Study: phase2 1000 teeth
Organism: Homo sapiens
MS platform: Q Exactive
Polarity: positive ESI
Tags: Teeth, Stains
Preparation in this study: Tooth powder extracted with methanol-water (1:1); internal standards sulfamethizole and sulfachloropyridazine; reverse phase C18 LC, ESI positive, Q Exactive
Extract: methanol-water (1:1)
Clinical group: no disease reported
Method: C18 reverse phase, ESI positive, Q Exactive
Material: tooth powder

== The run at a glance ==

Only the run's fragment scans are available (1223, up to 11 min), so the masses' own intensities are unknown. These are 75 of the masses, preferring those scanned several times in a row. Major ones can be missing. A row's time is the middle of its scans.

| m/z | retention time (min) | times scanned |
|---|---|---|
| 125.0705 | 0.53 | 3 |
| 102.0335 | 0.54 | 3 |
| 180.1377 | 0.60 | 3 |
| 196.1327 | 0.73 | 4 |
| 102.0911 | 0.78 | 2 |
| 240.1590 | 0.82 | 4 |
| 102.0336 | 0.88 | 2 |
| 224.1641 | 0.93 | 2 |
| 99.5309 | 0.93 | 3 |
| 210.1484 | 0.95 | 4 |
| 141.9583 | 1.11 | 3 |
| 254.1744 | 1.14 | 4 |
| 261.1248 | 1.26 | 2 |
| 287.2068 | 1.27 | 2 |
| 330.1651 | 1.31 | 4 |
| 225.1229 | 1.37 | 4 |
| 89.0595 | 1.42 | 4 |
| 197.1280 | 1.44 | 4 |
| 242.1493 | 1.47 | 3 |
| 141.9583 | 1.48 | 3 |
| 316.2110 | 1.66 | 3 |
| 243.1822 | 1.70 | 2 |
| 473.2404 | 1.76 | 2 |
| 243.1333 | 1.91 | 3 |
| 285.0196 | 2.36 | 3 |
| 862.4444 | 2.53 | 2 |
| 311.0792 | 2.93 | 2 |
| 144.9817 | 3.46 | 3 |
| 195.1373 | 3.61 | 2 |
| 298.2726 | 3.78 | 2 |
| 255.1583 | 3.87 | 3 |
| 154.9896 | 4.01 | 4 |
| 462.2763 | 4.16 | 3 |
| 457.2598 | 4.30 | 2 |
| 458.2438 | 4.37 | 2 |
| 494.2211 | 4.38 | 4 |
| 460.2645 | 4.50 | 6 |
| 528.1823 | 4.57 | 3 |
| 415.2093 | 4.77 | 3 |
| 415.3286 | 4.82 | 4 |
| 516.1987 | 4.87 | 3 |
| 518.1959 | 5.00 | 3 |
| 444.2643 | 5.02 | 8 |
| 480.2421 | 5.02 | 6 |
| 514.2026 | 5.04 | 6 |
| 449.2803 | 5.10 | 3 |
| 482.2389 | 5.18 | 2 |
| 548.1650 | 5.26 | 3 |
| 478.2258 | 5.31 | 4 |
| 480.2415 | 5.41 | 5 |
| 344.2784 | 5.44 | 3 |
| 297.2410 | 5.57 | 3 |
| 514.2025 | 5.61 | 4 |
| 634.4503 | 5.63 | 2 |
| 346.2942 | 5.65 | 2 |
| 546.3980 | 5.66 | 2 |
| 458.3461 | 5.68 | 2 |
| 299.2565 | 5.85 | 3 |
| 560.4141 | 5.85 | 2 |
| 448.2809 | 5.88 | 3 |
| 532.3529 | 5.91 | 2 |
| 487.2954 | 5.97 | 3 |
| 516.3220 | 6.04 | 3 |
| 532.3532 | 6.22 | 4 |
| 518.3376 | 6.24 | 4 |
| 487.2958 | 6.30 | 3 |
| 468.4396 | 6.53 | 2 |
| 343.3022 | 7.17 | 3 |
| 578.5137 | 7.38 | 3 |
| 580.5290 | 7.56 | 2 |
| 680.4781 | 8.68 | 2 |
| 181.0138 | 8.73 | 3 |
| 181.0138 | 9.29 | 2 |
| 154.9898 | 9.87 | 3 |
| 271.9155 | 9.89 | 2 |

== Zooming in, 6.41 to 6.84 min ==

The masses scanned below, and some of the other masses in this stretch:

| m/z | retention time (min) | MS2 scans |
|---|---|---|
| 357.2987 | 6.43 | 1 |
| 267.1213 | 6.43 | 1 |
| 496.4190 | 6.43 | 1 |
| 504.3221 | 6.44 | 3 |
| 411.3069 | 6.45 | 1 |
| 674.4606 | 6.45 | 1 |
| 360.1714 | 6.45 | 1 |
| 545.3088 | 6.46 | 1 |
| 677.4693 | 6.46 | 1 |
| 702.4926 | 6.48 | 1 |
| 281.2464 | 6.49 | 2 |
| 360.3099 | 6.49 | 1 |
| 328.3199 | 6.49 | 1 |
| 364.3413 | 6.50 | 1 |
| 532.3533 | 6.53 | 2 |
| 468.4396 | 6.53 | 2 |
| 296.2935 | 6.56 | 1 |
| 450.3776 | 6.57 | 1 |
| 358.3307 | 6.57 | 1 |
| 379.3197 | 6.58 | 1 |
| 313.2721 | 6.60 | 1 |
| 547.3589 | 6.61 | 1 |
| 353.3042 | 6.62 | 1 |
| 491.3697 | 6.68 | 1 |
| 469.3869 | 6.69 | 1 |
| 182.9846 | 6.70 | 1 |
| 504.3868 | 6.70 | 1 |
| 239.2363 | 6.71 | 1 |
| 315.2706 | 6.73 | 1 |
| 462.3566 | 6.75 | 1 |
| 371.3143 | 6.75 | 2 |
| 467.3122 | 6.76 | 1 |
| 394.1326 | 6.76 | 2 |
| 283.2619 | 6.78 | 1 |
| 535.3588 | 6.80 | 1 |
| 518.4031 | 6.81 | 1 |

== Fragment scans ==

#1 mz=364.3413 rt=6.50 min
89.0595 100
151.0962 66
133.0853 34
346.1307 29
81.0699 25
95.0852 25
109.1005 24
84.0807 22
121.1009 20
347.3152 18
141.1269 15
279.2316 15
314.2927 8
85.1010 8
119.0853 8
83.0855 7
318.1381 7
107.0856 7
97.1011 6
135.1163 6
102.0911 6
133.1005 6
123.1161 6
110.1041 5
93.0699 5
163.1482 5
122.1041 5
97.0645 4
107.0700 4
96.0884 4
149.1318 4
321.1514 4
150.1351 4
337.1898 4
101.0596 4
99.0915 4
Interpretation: Best ion formula, uncertain: C20H46NO4+. This scan alone may not settle the call.
Annotated peaks:
- m/z 81.0699 C6H9+
- m/z 83.0855 C6H11+
- m/z 85.1010 C6H13+
- m/z 93.0699 C7H9+
- m/z 95.0852 C7H11+
- m/z 97.0645 C6H9O+
- m/z 97.1011 C7H13+
- m/z 107.0700 C4H11O3+
- m/z 107.0856 C8H11+
- m/z 109.1005 C8H13+
- m/z 119.0853 C9H11+
- m/z 121.1009 C9H13+
- m/z 123.1161 C9H15+
- m/z 133.1005 C10H13+
- m/z 135.1163 C10H15+
- m/z 141.1269 C9H17O+
- m/z 149.1318 C11H17+
- m/z 151.0962 C6H15O4+
- m/z 163.1482 C12H19+
- m/z 347.3152 C20H43O4+ (loss of NH3)

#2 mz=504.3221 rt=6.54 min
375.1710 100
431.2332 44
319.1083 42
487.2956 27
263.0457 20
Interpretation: Tentatively CC(C)(C)c1cc2c(c(C(C)(C)C)c1)OP(=O)(O)Oc1c(cc(C(C)(C)C)cc1C(C)(C)C)C2 (C29H43O4P, [M+NH4]+).
Annotated peaks:
- m/z 263.0457 C13H12O4P+
- m/z 319.1083 C17H20O4P+ (loss of C12H27N)
- m/z 375.1710 C21H28O4P+ (loss of C8H19N)
- m/z 431.2332 C25H36O4P+ (loss of C4H11N)
- m/z 487.2956 C29H44O4P+ (loss of NH3)
Ranked candidates for C29H43O4P [M+NH4]+:
- CC(C)(C)c1cc2c(c(C(C)(C)C)c1)OP(=O)(O)Oc1c(cc(C(C)(C)C)cc1C(C)(C)C)C2: 63%
- none of these: 37%

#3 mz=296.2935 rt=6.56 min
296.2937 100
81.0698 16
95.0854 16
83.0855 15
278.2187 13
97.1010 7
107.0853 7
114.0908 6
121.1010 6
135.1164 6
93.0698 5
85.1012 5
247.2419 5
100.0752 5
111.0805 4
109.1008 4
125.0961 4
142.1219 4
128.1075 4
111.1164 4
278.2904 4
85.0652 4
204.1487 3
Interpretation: The ion is C19H38NO+. This scan alone may not settle the call.
Annotated peaks:
- m/z 81.0698 C6H9+
- m/z 83.0855 C6H11+
- m/z 85.0652 C5H9O+
- m/z 85.1012 C6H13+
- m/z 93.0698 C7H9+
- m/z 95.0854 C7H11+
- m/z 97.1010 C7H13+ (loss of C12H25NO)
- m/z 100.0752 C5H10NO+ (loss of C14H28)
- m/z 107.0853 C8H11+
- m/z 109.1008 C8H13+ (loss of C11H25NO)
- m/z 111.0805 C7H11O+ (loss of C12H27N)
- m/z 111.1164 C8H15+ (loss of C11H23NO)
- m/z 114.0908 C6H12NO+ (loss of C13H26)
- m/z 121.1010 C9H13+
- m/z 125.0961 C8H13O+ (loss of C11H25N)
- m/z 128.1075 C7H14NO+ (loss of C12H24)
- m/z 135.1164 C10H15+
- m/z 142.1219 C8H16NO+ (loss of C11H22)
- m/z 247.2419 C18H31+
- m/z 296.2937 C19H38NO+ precursor

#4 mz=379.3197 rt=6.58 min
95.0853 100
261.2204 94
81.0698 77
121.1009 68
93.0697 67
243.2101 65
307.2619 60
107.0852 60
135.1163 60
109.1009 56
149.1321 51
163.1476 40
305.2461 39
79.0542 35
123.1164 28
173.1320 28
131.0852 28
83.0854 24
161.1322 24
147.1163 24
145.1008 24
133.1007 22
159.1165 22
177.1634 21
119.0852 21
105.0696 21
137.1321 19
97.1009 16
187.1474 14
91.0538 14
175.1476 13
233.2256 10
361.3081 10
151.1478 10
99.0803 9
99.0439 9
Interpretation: C24H43O3+; most likely C24H42O3 as [M+H]+. No structure assigned. Class: Fatty Acyls.
Annotated peaks:
- m/z 79.0542 C6H7+
- m/z 81.0698 C6H9+
- m/z 83.0854 C6H11+
- m/z 91.0538 C7H7+
- m/z 93.0697 C7H9+
- m/z 95.0853 C7H11+
- m/z 97.1009 C7H13+
- m/z 99.0439 C5H7O2+
- m/z 99.0803 C6H11O+
- m/z 105.0696 C8H9+
- m/z 107.0852 C8H11+
- m/z 109.1009 C8H13+
- m/z 119.0852 C9H11+
- m/z 121.1009 C9H13+
- m/z 123.1164 C9H15+
- m/z 131.0852 C10H11+
- m/z 133.1007 C10H13+
- m/z 135.1163 C10H15+
- m/z 137.1321 C10H17+
- m/z 145.1008 C11H13+
- m/z 147.1163 C11H15+
- m/z 149.1321 C11H17+
- m/z 151.1478 C11H19+
- m/z 159.1165 C12H15+
- m/z 161.1322 C12H17+
- m/z 163.1476 C12H19+
- m/z 173.1320 C13H17+
- m/z 175.1476 C13H19+
- m/z 177.1634 C13H21+
- m/z 187.1474 C14H19+
- m/z 233.2256 C17H29+ (loss of C7H14O3)
- m/z 261.2204 C18H29O+ (loss of C6H14O2)
- m/z 305.2461 C20H33O2+ (loss of C4H10O)
- m/z 307.2619 C20H35O2+ (loss of C4H8O)
- m/z 361.3081 C24H41O2+ (loss of H2O)
Ranked candidates for C24H42O3 [M+H]+:
- 1-butoxyethyl (9Z,12Z,15Z)-octadeca-9,12,15-trienoate, CCC=CCC=CCC=CCCCCCCCC(=O)OC(C)OCCCC: 9%
- CCCCCC=CCC=CCC=CCCCCC(=O)OCCOCCCC (in silico): 4%
- none of these: 87%

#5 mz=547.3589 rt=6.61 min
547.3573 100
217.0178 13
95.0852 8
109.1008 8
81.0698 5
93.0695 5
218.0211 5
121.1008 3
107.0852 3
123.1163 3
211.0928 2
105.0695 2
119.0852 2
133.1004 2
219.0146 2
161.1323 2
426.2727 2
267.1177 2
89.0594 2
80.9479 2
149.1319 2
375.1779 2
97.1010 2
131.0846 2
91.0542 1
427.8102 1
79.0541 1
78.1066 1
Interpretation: Best ion formula, uncertain: C30H52NaO7+. This ion alone may not settle the call.
Annotated peaks:
- m/z 79.0541 C6H7+
- m/z 81.0698 C6H9+
- m/z 91.0542 C7H7+
- m/z 93.0695 C7H9+
- m/z 95.0852 C7H11+
- m/z 97.1010 C7H13+
- m/z 105.0695 C8H9+
- m/z 107.0852 C8H11+
- m/z 109.1008 C8H13+
- m/z 119.0852 C9H11+
- m/z 121.1008 C9H13+
- m/z 123.1163 C9H15+
- m/z 131.0846 C10H11+
- m/z 133.1004 C10H13+
- m/z 149.1319 C11H17+
- m/z 161.1323 C12H17+
- m/z 211.0928 C9H16NaO4+
- m/z 375.1779 C19H28NaO6+ (loss of C11H24O)
- m/z 547.3573 C30H52NaO7+ precursor

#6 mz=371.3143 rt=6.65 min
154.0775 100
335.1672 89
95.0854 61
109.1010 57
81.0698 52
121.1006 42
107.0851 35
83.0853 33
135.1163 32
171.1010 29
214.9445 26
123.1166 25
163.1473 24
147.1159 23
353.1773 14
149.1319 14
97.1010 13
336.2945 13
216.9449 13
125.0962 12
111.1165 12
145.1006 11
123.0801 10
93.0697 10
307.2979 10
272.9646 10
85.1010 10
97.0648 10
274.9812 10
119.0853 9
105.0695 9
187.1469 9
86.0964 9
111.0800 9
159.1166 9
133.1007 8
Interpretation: Best ion formula, uncertain: C22H43O4+.
Annotated peaks:
- m/z 81.0698 C6H9+
- m/z 83.0853 C6H11+
- m/z 85.1010 C6H13+
- m/z 93.0697 C7H9+
- m/z 95.0854 C7H11+
- m/z 97.0648 C6H9O+
- m/z 97.1010 C7H13+
- m/z 105.0695 C8H9+
- m/z 107.0851 C8H11+
- m/z 109.1010 C8H13+
- m/z 111.0800 C7H11O+
- m/z 111.1165 C8H15+
- m/z 119.0853 C9H11+
- m/z 121.1006 C9H13+
- m/z 123.0801 C8H11O+
- m/z 123.1166 C9H15+
- m/z 125.0962 C8H13O+
- m/z 133.1007 C10H13+
- m/z 135.1163 C10H15+
- m/z 145.1006 C11H13+
- m/z 147.1159 C11H15+
- m/z 149.1319 C11H17+
- m/z 159.1166 C12H15+
- m/z 163.1473 C12H19+
- m/z 171.1010 C9H15O3+
- m/z 187.1469 C14H19+
- m/z 307.2979 C21H39O+ (loss of CH2O2 + H2O)

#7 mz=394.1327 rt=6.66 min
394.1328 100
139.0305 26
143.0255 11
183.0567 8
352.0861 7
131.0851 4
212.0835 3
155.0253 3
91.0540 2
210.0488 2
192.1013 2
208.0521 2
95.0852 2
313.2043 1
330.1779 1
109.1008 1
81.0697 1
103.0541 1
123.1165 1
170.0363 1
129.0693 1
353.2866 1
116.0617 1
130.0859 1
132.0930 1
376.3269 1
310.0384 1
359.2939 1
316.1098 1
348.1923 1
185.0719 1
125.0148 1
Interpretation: Tentative formulas, best first: C19H25ClN3O2S+ 0.12. Precursor loses C3H6 to 352.0861. Small ions: 131.0851 C10H11+, 95.0852 C7H11+, 91.0540 C7H7+.

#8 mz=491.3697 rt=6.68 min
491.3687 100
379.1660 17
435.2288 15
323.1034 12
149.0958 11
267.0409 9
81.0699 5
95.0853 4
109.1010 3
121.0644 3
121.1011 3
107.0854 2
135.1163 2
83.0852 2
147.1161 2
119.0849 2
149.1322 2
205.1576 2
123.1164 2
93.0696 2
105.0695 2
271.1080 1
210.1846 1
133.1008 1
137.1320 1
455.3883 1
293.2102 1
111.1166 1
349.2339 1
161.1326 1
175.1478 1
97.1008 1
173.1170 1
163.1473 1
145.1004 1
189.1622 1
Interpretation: Best ion formula, uncertain: C28H52NaO5+. This scan alone may not settle the call.

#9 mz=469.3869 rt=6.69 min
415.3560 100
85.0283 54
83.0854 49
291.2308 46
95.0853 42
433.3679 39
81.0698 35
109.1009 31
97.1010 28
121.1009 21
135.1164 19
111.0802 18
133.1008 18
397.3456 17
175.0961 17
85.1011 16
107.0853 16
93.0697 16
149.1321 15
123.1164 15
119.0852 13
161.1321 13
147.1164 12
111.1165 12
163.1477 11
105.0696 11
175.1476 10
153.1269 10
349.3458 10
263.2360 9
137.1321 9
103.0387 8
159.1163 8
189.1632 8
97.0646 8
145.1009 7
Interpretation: Best ion formula, uncertain: C28H53O5+. This scan alone may not settle the call.
Annotated peaks:
- m/z 81.0698 C6H9+
- m/z 83.0854 C6H11+
- m/z 85.0283 C4H5O2+
- m/z 85.1011 C6H13+
- m/z 93.0697 C7H9+
- m/z 95.0853 C7H11+
- m/z 97.0646 C6H9O+
- m/z 97.1010 C7H13+
- m/z 103.0387 C4H7O3+
- m/z 105.0696 C8H9+
- m/z 107.0853 C8H11+
- m/z 109.1009 C8H13+
- m/z 111.0802 C7H11O+
- m/z 111.1165 C8H15+
- m/z 119.0852 C9H11+
- m/z 121.1009 C9H13+
- m/z 123.1164 C9H15+
- m/z 133.1008 C10H13+
- m/z 135.1164 C10H15+
- m/z 137.1321 C10H17+
- m/z 145.1009 C11H13+
- m/z 147.1164 C11H15+
- m/z 149.1321 C11H17+
- m/z 153.1269 C10H17O+
- m/z 159.1163 C12H15+
- m/z 161.1321 C12H17+
- m/z 163.1477 C12H19+
- m/z 175.0961 C8H15O4+
- m/z 175.1476 C13H19+
- m/z 189.1632 C14H21+
- m/z 263.2360 C18H31O+
- m/z 349.3458 C24H45O+ (loss of C4H8O4)
- m/z 397.3456 C28H45O+
- m/z 415.3560 C28H47O2+ (loss of 3 H2O)
- m/z 433.3679 C28H49O3+ (loss of 2 H2O)

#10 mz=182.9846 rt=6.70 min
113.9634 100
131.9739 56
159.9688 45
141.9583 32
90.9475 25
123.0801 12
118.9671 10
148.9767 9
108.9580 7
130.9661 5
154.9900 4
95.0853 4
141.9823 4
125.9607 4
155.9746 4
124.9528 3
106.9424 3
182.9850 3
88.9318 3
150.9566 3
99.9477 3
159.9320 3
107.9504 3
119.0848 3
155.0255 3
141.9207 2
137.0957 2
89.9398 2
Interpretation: Likely inorganic or metal-containing ion.

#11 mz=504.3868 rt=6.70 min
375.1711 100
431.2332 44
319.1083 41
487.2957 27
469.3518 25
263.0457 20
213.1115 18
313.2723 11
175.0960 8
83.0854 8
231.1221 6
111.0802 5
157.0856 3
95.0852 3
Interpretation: The ion is C27H54NO7+. This scan alone may not settle the call. Some main peaks are unassigned, so the spectrum may be mixed.

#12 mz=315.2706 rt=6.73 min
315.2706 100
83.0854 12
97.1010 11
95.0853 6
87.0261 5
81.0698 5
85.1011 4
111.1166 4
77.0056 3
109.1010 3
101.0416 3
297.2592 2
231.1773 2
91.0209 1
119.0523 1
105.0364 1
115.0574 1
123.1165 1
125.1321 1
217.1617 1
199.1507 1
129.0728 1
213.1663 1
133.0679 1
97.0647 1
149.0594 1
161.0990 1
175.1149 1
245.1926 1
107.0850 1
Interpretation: C19H39OS+; most likely C19H38OS as [M+H]+. No structure assigned.
Annotated peaks:
- m/z 77.0056 C2H5OS+
- m/z 81.0698 C6H9+
- m/z 83.0854 C6H11+
- m/z 85.1011 C6H13+
- m/z 87.0261 C4H7S+
- m/z 91.0209 C3H7OS+
- m/z 95.0853 C7H11+
- m/z 97.0647 C6H9O+
- m/z 97.1010 C7H13+
- m/z 101.0416 C5H9S+
- m/z 105.0364 C4H9OS+
- m/z 107.0850 C8H11+
- m/z 109.1010 C8H13+
- m/z 111.1166 C8H15+
- m/z 115.0574 C6H11S+
- m/z 119.0523 C5H11OS+ (loss of C14H28)
- m/z 123.1165 C9H15+
- m/z 125.1321 C9H17+ (loss of C10H22OS)
- m/z 129.0728 C7H13S+ (loss of C12H26O)
- m/z 133.0679 C6H13OS+ (loss of C13H26)
- m/z 161.0990 C8H17OS+ (loss of C11H22)
- m/z 175.1149 C9H19OS+ (loss of C10H20)
- m/z 199.1507 C12H23S+ (loss of C7H16O)
- m/z 213.1663 C13H25S+ (loss of C6H14O)
- m/z 217.1617 C12H25OS+ (loss of C7H14)
- m/z 231.1773 C13H27OS+ (loss of C6H12)
- m/z 245.1926 C14H29OS+ (loss of C5H10)
- m/z 297.2592 C19H37S+ (loss of H2O)
- m/z 315.2706 C19H39OS+ precursor

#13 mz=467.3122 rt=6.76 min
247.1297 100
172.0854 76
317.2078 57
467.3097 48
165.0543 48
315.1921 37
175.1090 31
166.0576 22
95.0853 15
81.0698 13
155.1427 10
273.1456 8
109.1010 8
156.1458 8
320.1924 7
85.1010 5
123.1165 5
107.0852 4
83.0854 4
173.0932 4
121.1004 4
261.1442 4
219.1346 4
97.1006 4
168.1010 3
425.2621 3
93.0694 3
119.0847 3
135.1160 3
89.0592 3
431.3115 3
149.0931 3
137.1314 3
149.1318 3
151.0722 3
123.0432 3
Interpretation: Best ion formula, uncertain: C23H48O7P+. This scan alone may not settle the call. Some main peaks are unassigned, so the spectrum may be mixed.

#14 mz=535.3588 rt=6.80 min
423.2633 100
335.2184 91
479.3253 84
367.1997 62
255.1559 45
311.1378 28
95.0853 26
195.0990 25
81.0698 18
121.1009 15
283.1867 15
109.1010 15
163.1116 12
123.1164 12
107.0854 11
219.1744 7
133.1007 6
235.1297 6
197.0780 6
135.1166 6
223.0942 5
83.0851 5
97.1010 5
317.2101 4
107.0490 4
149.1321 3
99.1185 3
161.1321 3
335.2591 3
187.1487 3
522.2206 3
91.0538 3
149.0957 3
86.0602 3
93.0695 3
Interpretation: Best ion formula, uncertain: C29H52NaO7+. This ion alone may not settle the call.
Annotated peaks:
- m/z 81.0698 C6H9+
- m/z 83.0851 C6H11+
- m/z 95.0853 C7H11+
- m/z 97.1010 C7H13+
- m/z 107.0490 C7H7O+
- m/z 107.0854 C8H11+
- m/z 109.1010 C8H13+
- m/z 121.1009 C9H13+
- m/z 123.1164 C9H15+
- m/z 133.1007 C10H13+
- m/z 135.1166 C10H15+
- m/z 163.1116 C11H15O+
- m/z 195.0990 C9H16NaO3+
- m/z 197.0780 C8H14NaO4+
- m/z 219.1744 C15H23O+
- m/z 223.0942 C10H16NaO4+
- m/z 235.1297 C12H20NaO3+
- m/z 255.1559 C12H24NaO4+
- m/z 283.1867 C14H28NaO4+
- m/z 335.2184 C18H32NaO4+

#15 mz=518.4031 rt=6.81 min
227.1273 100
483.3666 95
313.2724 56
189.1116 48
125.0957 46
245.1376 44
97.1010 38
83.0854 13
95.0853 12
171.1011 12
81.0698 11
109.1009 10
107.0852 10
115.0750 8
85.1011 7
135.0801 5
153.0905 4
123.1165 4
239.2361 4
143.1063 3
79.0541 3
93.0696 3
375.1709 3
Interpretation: Best ion formula, uncertain: C28H56NO7+.
Annotated peaks:
- m/z 81.0698 C6H9+
- m/z 83.0854 C6H11+
- m/z 85.1011 C6H13+
- m/z 95.0853 C7H11+
- m/z 97.1010 C7H13+
- m/z 107.0852 C8H11+
- m/z 109.1009 C8H13+
- m/z 115.0750 C6H11O2+
- m/z 125.0957 C8H13O+
- m/z 135.0801 C9H11O+
- m/z 153.0905 C9H13O2+
- m/z 171.1011 C9H15O3+
- m/z 189.1116 C9H17O4+
- m/z 227.1273 C12H19O4+
- m/z 245.1376 C12H21O5+
- m/z 313.2724 C19H37O3+
- m/z 483.3666 C28H51O6+ (loss of H2O + NH3)

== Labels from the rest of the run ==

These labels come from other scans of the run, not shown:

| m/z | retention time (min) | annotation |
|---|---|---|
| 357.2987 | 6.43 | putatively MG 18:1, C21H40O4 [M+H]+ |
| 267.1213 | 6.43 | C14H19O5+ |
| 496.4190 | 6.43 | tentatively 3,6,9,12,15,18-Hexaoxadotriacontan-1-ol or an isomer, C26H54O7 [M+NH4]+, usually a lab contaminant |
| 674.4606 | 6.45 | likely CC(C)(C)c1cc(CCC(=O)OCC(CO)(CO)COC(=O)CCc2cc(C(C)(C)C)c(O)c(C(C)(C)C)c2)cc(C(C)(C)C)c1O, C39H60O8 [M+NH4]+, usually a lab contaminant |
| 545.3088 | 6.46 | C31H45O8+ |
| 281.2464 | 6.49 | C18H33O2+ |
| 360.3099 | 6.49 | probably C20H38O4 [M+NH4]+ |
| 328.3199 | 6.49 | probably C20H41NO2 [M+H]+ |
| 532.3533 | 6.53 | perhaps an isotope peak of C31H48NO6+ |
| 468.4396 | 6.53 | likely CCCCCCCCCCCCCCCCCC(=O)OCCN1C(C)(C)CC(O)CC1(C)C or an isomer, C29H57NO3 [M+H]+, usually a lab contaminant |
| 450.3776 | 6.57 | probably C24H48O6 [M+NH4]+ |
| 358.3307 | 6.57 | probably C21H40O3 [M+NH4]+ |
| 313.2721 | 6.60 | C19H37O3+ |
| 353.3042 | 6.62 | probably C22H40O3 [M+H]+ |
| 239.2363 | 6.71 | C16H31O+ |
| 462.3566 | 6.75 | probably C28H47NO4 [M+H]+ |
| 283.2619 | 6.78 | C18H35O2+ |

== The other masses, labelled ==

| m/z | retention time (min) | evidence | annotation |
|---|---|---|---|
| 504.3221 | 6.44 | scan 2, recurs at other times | tentatively CC(C)(C)c1cc2c(c(C(C)(C)C)c1)OP(=O)(O)Oc1c(cc(C(C)(C)C)cc1C(C)(C)C)C2, C29H43O4P [M+NH4]+, usually a lab contaminant (perhaps background, or a peak's tail) |
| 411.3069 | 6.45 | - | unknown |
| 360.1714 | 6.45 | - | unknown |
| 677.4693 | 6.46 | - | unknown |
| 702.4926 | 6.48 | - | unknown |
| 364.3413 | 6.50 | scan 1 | tentatively C20H46NO4+ |
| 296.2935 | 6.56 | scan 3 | probably C19H38NO+ |
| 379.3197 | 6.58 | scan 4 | probably C24H42O3 [M+H]+ |
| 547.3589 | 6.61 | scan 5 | tentatively C30H52NaO7+ |
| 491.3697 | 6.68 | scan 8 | tentatively C28H52NaO5+ |
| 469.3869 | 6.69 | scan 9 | tentatively C28H53O5+ |
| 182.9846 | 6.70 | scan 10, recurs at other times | probably an inorganic or metal-containing ion (perhaps background, or a peak's tail) |
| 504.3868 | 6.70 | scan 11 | probably C27H54NO7+ (the spectrum may be mixed) |
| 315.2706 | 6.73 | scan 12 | probably C19H38OS [M+H]+ |
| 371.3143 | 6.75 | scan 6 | tentatively C22H43O4+ |
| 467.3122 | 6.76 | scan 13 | tentatively C23H48O7P+ (the spectrum may be mixed) |
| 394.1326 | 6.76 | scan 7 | unknown |
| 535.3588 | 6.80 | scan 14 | tentatively C29H52NaO7+ |
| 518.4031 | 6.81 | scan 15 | tentatively C28H56NO7+ |